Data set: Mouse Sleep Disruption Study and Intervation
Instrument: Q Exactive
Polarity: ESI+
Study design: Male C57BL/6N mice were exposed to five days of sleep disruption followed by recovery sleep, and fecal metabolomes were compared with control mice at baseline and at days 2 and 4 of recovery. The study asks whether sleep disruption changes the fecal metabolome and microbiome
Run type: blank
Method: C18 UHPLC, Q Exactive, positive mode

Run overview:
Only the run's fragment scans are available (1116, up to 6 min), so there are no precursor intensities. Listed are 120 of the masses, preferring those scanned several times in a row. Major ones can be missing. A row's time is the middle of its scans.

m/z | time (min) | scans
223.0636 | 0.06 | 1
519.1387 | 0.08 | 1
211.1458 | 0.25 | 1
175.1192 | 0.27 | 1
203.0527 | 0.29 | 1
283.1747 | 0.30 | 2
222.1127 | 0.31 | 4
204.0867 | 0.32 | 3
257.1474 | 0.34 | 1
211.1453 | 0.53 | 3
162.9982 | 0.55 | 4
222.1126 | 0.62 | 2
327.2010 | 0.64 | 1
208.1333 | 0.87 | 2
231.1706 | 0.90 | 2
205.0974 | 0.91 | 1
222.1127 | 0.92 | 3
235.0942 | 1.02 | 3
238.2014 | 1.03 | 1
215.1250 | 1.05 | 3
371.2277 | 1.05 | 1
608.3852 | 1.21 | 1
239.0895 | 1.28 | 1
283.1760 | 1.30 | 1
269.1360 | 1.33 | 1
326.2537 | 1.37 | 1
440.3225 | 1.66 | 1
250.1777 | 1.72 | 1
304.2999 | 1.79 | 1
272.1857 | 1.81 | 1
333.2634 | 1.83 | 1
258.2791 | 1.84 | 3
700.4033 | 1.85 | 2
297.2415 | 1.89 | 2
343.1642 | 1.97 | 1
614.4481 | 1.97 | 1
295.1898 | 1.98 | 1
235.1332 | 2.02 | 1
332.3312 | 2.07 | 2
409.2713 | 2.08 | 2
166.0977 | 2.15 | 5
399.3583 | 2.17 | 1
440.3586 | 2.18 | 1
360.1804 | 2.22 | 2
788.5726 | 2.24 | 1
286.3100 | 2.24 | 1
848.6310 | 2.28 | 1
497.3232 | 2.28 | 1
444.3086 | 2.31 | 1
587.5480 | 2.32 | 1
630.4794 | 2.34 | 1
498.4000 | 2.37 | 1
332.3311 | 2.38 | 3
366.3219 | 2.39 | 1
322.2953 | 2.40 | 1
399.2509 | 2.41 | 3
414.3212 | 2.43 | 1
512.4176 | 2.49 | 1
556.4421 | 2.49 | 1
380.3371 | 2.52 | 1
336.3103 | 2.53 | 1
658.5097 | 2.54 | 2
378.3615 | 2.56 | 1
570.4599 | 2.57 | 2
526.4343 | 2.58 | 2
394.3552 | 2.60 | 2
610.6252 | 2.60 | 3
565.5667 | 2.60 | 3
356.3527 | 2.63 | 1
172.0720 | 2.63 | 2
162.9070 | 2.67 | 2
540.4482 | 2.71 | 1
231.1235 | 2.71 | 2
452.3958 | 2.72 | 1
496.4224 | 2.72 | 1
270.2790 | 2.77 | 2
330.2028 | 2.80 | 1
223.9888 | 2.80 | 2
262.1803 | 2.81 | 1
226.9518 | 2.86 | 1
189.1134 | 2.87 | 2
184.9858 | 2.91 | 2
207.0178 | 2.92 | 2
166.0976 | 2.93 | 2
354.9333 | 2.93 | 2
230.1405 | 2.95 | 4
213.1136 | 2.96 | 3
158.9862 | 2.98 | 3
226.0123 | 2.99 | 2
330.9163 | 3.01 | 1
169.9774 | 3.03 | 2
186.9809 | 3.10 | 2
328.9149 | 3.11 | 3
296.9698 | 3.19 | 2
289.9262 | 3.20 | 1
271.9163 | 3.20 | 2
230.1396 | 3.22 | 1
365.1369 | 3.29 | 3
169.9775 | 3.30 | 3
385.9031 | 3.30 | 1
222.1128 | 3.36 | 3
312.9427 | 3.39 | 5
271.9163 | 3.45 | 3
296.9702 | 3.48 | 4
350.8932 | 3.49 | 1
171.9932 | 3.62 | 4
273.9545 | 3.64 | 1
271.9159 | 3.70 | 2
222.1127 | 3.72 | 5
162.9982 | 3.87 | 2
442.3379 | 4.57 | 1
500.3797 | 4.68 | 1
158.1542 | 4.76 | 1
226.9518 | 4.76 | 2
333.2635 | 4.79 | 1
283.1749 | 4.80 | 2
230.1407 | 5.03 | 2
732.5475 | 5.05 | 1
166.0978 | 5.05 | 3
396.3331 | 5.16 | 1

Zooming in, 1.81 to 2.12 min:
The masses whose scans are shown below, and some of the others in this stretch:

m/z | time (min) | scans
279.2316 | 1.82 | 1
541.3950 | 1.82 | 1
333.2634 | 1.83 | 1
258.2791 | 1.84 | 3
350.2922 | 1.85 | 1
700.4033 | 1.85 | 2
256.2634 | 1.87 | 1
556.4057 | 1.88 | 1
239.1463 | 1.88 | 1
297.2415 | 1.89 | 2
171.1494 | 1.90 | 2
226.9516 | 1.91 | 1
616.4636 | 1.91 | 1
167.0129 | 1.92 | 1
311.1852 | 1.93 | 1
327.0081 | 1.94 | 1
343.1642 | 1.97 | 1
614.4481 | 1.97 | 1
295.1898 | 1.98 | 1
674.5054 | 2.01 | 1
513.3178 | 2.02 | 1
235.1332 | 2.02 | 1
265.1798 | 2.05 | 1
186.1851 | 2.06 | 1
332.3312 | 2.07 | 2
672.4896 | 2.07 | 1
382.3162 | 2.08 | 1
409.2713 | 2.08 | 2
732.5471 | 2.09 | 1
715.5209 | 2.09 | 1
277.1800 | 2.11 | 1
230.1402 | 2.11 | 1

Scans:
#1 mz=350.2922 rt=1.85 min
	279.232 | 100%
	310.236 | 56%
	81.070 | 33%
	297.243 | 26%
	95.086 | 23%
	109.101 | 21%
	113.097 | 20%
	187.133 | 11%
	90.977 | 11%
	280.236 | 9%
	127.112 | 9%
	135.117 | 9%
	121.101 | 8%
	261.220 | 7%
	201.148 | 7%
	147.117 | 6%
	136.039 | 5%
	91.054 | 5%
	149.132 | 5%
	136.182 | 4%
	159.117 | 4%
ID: Ion C18H40NO5+, likely [M+NH4]+ of C18H36O5; structure open. Class: Fatty Acyls.
Peak assignments:
81.070 C6H9+
91.054 C7H7+
95.086 C7H11+
109.101 C8H13+
113.097 C7H13O+
121.101 C9H13+
127.112 C8H15O+
135.117 C10H15+
147.117 C11H15+
149.132 C11H17+
159.117 C12H15+
187.133 C10H19O3+
279.232 C18H31O2+
297.243 C18H33O3+ (2 H2O + NH3 lost)

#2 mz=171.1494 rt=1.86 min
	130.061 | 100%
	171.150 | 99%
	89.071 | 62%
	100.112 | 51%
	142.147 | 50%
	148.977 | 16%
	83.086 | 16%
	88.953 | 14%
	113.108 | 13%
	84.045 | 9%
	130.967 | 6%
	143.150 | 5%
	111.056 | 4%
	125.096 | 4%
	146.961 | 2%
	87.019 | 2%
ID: Ion C9H19N2O+, likely [M+H]+ of C9H18N2O; structure open.
Peak assignments:
83.086 C6H11+ (C3H8N2O lost)
84.045 C4H6NO+ (C5H13N lost)
89.071 C3H9N2O+ (C6H10 lost)
100.112 C6H14N+ (C3H5NO lost)
113.108 C6H13N2+ (C3H6O lost)
171.150 precursor
Ranked candidates for C9H18N2O [M+H]+:
2-amino-N-cyclohexylpropanamide, CC(N)C(=O)NC1CCCCC1: 15%
1-Cyclohexyl-3-ethylurea, CCNC(=O)NC1CCCCC1: 12%
other: 73%

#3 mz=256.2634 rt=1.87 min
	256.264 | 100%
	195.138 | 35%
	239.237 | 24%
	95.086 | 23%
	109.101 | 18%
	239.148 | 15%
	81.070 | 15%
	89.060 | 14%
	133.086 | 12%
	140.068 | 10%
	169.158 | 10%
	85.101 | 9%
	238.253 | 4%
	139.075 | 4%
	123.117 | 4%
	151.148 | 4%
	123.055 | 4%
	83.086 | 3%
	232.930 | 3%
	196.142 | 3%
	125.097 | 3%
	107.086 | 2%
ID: Ion C16H34NO+, likely [M+H]+ of C16H33NO; structure open.
Peak assignments:
81.070 C6H9+
83.086 C6H11+
85.101 C6H13+
95.086 C7H11+
107.086 C8H11+
109.101 C8H13+
123.117 C9H15+
125.097 C8H13O+
169.158 C11H21O+ (C5H13N lost)
238.253 C16H32N+ (H2O lost)
239.237 C16H31O+ (NH3 lost)
256.264 precursor
Ranked candidates for C16H33NO [M+H]+:
1-aminohexadecan-7-one, CCCCCCCCCC(=O)CCCCCCN: 18%
other: 82%

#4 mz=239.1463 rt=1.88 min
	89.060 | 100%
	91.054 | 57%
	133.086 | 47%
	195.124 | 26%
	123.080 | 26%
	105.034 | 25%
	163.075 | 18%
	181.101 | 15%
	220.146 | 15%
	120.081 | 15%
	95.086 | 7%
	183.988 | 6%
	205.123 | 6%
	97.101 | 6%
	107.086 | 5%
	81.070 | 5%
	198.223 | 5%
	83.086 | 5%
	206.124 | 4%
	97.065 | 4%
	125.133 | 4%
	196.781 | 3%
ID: Low-mass fragments fit 107.086 C8H11+, 97.101 C7H13+, 95.086 C7H11+, 91.054 C7H7+, 81.070 C6H9+. Commonly read as 91.054 (benzyl or tropylium), though other structures fit.

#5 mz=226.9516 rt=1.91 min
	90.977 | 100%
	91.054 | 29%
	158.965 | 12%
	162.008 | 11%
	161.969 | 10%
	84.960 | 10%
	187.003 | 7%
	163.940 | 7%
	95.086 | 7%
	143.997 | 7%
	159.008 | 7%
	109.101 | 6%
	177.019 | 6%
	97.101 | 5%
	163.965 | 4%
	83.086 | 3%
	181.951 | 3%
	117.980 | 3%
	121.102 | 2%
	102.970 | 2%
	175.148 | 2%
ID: Reads as salt cluster ion. This scan alone may not settle the call.

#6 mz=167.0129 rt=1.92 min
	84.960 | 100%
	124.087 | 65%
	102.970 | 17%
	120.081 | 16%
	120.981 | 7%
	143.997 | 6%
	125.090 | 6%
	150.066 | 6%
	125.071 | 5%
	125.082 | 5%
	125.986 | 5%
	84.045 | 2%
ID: Probably not a sample metabolite as such: calcium adduct ion, CaC5H7N2O2+.

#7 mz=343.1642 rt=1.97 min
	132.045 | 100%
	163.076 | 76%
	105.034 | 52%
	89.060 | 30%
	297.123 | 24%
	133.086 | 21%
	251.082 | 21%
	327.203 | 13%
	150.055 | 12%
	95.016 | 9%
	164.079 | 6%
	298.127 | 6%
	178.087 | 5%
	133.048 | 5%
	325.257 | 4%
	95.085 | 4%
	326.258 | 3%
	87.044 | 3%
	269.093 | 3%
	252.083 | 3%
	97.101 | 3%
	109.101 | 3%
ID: Neutral losses: C2H6O to 297.123. Low-mass fragments fit 133.086 C6H13O3+, 89.060 C4H9O2+. Commonly read as 133.086 (polyethylene glycol unit), 89.060 (polyethylene glycol unit), though other structures fit. Candidate ion formulas, none certain: C19H23N2O4+, score 0.11.

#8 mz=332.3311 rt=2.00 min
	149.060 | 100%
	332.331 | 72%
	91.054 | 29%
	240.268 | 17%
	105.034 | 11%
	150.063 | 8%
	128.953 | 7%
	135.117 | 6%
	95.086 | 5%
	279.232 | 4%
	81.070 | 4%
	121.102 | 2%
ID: Ion formula C23H42N+; adduct and structure open.

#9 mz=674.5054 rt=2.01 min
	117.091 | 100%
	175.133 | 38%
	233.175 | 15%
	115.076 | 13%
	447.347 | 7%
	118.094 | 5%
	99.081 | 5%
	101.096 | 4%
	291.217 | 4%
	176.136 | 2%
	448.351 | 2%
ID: Likely PPG (11), CC(O)COC(C)COC(C)COC(C)COC(C)COC(C)COC(C)COC(C)COC(C)COC(C)COC(C)CO or a close isomer (C33H68O12, [M+NH4]+). Class: Organooxygen compounds.
Peak assignments:
99.081 C6H11O+
115.076 C6H11O2+
117.091 C6H13O2+
175.133 C9H19O3+
233.175 C12H25O4+
Ranked candidates for C33H68O12 [M+NH4]+:
PPG (11), CC(O)COC(C)COC(C)COC(C)COC(C)COC(C)COC(C)COC(C)COC(C)COC(C)COC(C)CO: 41%
other: 59%

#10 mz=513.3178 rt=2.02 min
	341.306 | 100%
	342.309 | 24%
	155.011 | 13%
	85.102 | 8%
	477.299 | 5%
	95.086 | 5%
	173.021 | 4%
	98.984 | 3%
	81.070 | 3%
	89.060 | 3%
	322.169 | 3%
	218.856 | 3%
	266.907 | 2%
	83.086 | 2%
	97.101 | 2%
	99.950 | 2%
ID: Likely the lipid LPG 18:0 (C24H49O9P, [M+H]+).
Peak assignments:
85.102 C6H13+
95.086 C7H11+
155.011 C3H8O5P+
341.306 C21H41O3+
477.299 C24H46O7P+ (2 H2O lost)

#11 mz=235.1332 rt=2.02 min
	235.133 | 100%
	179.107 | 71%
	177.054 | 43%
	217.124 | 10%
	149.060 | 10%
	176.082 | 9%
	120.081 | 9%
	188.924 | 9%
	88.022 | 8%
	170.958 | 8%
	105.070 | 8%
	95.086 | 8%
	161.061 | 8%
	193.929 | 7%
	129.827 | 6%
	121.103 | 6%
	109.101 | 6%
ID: Neutral losses: H2O to 217.124. Candidate ion formulas, none certain: C14H19O3+, score 0.93. Assuming C14H19O3+: fragments: 179.107 C11H15O2+, 177.054 C10H9O3+, 149.060 C9H9O2+, 109.101 C8H13+, 105.070 C8H9+, 95.086 C7H11+.

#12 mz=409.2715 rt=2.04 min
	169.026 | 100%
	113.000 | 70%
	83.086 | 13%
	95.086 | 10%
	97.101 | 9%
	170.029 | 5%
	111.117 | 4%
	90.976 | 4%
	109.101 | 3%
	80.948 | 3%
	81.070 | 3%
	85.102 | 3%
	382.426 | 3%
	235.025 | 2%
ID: Ion formula probably C20H42O6P+.
Peak assignments:
83.086 C6H11+
95.086 C7H11+
97.101 C7H13+
111.117 C8H15+
113.000 CH6O4P+
169.026 C4H10O5P+
Ranked candidates for C20H41O6P [M+H]+:
CCCCCCCCCCCCCCCC1OCC(COP(=O)(O)OC)O1 (in silico): 16%
other: 84%

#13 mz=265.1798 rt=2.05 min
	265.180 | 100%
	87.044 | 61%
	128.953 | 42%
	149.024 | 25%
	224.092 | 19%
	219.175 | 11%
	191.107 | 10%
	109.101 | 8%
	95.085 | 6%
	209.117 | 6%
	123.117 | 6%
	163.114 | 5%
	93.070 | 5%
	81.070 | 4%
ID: Ion C16H25O3+, likely [M+H]+ of C16H24O3; structure open.
Peak assignments:
81.070 C6H9+
87.044 C4H7O2+
93.070 C7H9+
95.085 C7H11+
109.101 C8H13+
123.117 C9H15+
191.107 C12H15O2+ (C4H10O lost)
209.117 C12H17O3+ (C4H8 lost)
219.175 C15H23O+ (CH2O2 lost)
265.180 precursor

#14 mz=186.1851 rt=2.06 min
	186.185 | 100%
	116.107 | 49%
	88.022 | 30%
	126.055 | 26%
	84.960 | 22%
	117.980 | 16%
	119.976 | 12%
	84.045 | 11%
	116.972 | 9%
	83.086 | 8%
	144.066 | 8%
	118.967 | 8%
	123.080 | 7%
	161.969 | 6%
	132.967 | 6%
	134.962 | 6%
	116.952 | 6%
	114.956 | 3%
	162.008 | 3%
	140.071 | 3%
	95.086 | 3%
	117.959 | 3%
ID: Ion C11H24NO+, likely [M+H]+ of C11H23NO; structure open.

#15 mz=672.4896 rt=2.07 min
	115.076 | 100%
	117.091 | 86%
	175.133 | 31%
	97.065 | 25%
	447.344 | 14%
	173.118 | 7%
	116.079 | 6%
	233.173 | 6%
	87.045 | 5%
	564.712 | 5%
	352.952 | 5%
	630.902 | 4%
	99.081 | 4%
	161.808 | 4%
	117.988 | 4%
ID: Ion C33H70NO12+, likely [M+NH4]+ of C33H66O12; structure open.
Peak assignments:
87.045 C4H7O2+
97.065 C6H9O+
99.081 C6H11O+
115.076 C6H11O2+
117.091 C6H13O2+
173.118 C9H17O3+
175.133 C9H19O3+
Ranked candidates for C33H66O12 [M+NH4]+:
CC(O)COC(C)COC(C)COC(C)COC(C)COC(C)COC(C)COC(C)COC(C)COC(C)COCC1CO1 (in silico): 13%
other: 87%

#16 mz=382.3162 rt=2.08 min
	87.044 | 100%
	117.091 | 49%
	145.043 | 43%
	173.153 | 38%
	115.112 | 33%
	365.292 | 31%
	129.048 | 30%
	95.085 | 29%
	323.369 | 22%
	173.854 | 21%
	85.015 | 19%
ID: Low-mass fragments fit 117.091 C6H13O2+, 115.112 C7H15O+, 95.085 C7H11+, 87.044 C4H7O2+.

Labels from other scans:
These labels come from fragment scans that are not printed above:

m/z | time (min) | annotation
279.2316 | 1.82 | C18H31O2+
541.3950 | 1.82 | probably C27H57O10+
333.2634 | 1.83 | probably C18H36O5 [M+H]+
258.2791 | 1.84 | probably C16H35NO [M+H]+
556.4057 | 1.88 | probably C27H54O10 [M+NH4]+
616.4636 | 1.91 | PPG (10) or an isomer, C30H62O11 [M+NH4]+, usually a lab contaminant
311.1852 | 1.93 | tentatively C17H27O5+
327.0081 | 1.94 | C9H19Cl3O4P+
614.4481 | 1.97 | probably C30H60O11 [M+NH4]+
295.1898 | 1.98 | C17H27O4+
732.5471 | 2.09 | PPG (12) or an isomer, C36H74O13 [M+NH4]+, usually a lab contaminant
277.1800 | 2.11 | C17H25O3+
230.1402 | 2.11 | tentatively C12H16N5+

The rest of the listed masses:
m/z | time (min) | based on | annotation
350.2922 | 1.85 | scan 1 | probably C18H36O5 [M+NH4]+
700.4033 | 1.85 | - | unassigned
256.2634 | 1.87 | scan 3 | probably C16H33NO [M+H]+
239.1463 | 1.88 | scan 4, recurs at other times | unassigned (perhaps background, or a peak's tail)
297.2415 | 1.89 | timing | probably [M+H-2H2O]+ of the molecule that gives 333.2634 (C18H36O5)
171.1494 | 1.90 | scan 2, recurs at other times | probably C9H18N2O [M+H]+ (perhaps background, or a peak's tail)
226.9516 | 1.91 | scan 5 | probably a salt cluster ion
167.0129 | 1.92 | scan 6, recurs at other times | probably a calcium adduct ion (perhaps background, or a peak's tail)
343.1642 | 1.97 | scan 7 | unassigned
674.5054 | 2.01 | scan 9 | likely PPG (11) or an isomer, C33H68O12 [M+NH4]+, usually a lab contaminant
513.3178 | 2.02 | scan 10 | likely LPG 18:0, C24H49O9P [M+H]+
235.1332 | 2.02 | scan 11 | unassigned
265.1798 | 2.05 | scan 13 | probably C16H24O3 [M+H]+
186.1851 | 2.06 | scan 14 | probably C11H23NO [M+H]+
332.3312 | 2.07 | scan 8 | probably C23H42N+
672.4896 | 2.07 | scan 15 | probably C33H66O12 [M+NH4]+
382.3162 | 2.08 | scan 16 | unassigned
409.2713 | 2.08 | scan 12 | tentatively C20H42O6P+
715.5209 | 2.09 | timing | probably [M+H]+ of the molecule that gives 732.5471 (PPG (12) or an isomer), usually a lab contaminant

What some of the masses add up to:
- At 1.83 min, 2 masses probably come from one molecule, C18H36O5: 333.2634 [M+H]+ and 297.2415 [M+H-2H2O]+.
- At 2.09 min, 2 masses probably come from one molecule, PPG (12) or an isomer (C36H74O13), usually a lab contaminant: 732.5471 [M+NH4]+ and 715.5209 [M+H]+.